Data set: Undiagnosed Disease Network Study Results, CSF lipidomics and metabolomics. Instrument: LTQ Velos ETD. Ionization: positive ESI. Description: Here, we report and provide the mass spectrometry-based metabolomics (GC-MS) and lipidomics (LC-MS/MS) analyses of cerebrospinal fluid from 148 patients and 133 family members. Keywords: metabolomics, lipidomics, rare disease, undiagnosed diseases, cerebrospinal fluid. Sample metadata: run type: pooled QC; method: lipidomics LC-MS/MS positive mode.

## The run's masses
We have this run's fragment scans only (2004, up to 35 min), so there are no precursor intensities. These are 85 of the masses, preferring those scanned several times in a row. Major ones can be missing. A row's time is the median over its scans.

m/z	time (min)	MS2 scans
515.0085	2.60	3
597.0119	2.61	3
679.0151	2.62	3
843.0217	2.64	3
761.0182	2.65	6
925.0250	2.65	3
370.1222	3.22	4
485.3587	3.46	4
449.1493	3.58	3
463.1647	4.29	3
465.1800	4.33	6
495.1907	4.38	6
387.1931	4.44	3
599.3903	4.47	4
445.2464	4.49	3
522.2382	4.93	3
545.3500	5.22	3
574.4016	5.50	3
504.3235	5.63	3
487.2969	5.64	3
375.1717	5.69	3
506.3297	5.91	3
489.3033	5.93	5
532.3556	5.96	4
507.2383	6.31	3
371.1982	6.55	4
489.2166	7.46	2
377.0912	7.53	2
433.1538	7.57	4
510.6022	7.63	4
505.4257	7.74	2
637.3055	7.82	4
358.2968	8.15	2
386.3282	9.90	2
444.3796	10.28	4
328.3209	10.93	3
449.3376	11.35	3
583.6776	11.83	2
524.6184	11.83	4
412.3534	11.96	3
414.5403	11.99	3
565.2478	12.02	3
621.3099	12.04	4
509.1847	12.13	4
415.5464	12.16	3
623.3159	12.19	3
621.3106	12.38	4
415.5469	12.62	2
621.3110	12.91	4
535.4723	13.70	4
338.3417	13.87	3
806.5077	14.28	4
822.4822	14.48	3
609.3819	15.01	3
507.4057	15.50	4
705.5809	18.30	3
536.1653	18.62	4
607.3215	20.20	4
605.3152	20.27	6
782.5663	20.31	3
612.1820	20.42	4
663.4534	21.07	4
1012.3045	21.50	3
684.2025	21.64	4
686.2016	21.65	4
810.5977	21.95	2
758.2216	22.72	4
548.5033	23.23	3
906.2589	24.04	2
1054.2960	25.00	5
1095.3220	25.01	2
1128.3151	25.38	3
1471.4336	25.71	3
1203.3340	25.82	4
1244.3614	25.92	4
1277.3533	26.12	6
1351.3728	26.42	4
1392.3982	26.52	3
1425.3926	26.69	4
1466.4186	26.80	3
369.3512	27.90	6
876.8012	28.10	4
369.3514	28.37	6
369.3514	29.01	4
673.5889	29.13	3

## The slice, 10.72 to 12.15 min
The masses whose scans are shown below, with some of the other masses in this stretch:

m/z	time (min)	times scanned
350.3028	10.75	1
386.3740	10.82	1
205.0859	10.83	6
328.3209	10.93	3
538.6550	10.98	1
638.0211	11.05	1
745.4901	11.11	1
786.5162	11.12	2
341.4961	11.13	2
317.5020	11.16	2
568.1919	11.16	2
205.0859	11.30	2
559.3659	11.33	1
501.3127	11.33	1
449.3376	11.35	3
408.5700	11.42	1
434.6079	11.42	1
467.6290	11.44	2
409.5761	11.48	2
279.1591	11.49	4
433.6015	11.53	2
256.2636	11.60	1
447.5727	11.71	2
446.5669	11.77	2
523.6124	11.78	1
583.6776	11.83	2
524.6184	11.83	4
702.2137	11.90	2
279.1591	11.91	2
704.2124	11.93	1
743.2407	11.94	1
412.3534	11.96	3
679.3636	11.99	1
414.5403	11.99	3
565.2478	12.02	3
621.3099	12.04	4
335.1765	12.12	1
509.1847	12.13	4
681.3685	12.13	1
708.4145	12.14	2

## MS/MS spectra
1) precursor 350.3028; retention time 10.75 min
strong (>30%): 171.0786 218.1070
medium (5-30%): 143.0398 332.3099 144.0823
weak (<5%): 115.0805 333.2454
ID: The ion is C20H41NNaO2+. This ion alone may not settle the call.

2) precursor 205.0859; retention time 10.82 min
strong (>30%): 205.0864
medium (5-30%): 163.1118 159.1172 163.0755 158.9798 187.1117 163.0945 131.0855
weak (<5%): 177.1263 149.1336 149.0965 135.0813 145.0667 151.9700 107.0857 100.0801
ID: Best ion formula, uncertain: C12H13O3+. This scan alone may not settle the call.

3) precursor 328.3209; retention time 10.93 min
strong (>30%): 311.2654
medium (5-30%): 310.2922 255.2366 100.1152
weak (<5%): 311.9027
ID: The ion is C20H42NO2+. Much of the strong signal is not assigned to this ion.

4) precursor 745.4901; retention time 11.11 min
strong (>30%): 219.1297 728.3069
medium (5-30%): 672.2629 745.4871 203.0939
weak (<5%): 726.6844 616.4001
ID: Best ion formula, uncertain: C44H65N4O6+. This ion alone may not settle the call. Much of the strong signal is not assigned to this ion.

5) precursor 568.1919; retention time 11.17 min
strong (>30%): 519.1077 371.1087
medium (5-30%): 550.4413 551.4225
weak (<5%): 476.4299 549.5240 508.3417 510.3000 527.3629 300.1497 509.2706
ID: Reads as siloxane background ion. This scan alone may not settle the call.

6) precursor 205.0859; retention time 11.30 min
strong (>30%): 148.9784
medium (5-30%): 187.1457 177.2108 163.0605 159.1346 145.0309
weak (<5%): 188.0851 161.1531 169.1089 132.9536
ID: Best ion formula, uncertain: C12H13O3+. This scan alone may not settle the call. Much of the strong signal is not assigned to this ion.

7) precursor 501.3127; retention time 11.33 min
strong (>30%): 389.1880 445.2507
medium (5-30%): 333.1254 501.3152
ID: C30H46O4P+; most likely C30H45O4P as [M+H]+. No structure assigned.
Peaks:
  333.1254: C18H22O4P+ (loss of C12H24)
  389.1880: C22H30O4P+ (loss of C8H16)
  445.2507: C26H38O4P+ (loss of C4H8)
  501.3152: precursor
Ranked candidates for C30H45O4P [M+H]+:
  CC1c2cc(C(C)(C)C)cc(C(C)(C)C)c2OP(=O)(O)Oc2c1cc(C(C)(C)C)cc2C(C)(C)C, p=22%
  Cc1c(C(C)(C)C)cc(C(C)(C)C)c2c1-c1c(C)c(C(C)(C)C)cc(C(C)(C)C)c1OP(=O)(O)O2, p=6%
  CC(C)(C)c1cc2c(c(C(C)(C)C)c1)OP(=O)(O)Oc1c(cc(C(C)(C)C)cc1C(C)(C)C)CC2, p=4%
  something else, p=68%

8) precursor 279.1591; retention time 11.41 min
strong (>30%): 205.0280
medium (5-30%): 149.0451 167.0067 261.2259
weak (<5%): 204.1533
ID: The ion is C16H23O4+. This scan alone may not settle the call. Much of the strong signal is not assigned to this ion.

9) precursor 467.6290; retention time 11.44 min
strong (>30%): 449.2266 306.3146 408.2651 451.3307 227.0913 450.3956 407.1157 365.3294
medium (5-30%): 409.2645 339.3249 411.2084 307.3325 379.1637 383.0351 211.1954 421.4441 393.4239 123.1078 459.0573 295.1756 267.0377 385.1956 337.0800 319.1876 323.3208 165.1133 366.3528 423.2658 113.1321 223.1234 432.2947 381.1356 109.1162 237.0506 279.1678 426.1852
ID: Fragments with one fitting formula: 165.1133 C8H13N4+, 113.1321 C8H17+.

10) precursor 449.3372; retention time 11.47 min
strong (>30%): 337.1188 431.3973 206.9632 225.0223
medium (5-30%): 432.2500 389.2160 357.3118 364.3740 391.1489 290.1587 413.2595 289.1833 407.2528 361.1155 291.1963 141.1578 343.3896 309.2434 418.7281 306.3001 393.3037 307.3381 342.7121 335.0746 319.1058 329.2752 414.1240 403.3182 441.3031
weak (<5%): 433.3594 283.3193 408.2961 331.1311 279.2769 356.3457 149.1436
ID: Best ion formula, uncertain: C26H45N2O4+. This scan alone may not settle the call. Much of the strong signal is not assigned to this ion.

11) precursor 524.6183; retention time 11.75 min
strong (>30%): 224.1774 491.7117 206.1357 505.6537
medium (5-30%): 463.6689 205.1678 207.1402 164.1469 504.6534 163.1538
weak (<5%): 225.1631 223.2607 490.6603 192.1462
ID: Reads as inorganic or metal-containing ion. This scan alone may not settle the call.

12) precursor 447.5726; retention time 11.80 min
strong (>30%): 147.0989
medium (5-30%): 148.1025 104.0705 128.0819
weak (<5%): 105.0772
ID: Fragments with one fitting formula: 128.0819 C5H10N3O+, 104.0705 C4H10NO2+.

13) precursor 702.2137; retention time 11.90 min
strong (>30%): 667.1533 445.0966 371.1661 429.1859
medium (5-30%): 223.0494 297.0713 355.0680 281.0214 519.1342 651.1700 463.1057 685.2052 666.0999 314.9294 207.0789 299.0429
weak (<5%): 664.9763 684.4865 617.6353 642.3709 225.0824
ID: Reads as siloxane background ion. This scan alone may not settle the call.

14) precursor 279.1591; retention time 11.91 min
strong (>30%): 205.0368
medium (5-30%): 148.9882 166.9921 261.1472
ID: The ion is C16H23O4+. This scan alone may not settle the call. Much of the strong signal is not assigned to this ion.

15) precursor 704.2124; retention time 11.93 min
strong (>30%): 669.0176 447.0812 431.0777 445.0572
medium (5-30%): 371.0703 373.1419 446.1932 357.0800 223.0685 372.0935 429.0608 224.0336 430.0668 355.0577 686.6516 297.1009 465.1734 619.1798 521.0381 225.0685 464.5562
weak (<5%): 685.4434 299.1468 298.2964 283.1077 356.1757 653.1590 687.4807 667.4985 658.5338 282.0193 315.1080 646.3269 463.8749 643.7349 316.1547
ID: Reads as siloxane background ion. This scan alone may not settle the call.

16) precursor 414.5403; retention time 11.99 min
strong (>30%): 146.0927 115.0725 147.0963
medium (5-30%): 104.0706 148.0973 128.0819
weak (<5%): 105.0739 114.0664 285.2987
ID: Fragments with one fitting formula: 146.0927 C5H12N3O2+, 128.0819 C5H10N3O+, 104.0706 C4H10NO2+.

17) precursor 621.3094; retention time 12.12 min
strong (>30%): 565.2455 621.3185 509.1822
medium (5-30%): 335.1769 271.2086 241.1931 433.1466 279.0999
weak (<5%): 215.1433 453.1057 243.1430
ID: The ion is C33H51O7P2+. This scan alone may not settle the call.

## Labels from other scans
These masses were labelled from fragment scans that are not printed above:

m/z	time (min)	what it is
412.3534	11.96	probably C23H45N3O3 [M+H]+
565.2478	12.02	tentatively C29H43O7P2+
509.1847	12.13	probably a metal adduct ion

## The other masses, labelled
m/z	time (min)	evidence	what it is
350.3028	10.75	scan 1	probably C20H41NNaO2+
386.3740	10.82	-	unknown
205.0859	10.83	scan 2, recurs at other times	tentatively C12H13O3+ (perhaps background, or a peak's tail)
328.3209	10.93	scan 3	probably C20H42NO2+ (the spectrum may be mixed)
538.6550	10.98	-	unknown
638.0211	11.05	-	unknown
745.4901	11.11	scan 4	tentatively C44H65N4O6+ (the spectrum may be mixed)
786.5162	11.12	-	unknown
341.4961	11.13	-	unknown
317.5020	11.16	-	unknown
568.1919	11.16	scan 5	probably a siloxane background ion
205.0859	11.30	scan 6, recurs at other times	tentatively C12H13O3+ (the spectrum may be mixed) (perhaps background, or a peak's tail)
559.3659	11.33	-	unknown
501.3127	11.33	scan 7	probably C30H45O4P [M+H]+
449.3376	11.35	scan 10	tentatively C26H45N2O4+ (the spectrum may be mixed)
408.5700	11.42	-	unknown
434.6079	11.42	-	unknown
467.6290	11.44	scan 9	unknown
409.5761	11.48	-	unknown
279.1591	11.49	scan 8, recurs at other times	probably C16H23O4+ (the spectrum may be mixed) (perhaps background, or a peak's tail)
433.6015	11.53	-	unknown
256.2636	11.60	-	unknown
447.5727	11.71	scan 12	unknown
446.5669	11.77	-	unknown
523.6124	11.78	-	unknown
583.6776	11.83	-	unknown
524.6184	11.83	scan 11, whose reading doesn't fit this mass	unknown
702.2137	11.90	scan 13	probably a siloxane background ion
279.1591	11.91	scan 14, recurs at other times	probably C16H23O4+ (the spectrum may be mixed) (perhaps background, or a peak's tail)
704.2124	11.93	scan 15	probably a siloxane background ion
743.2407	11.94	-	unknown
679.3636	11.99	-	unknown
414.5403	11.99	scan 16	unknown
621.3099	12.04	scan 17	probably C33H51O7P2+
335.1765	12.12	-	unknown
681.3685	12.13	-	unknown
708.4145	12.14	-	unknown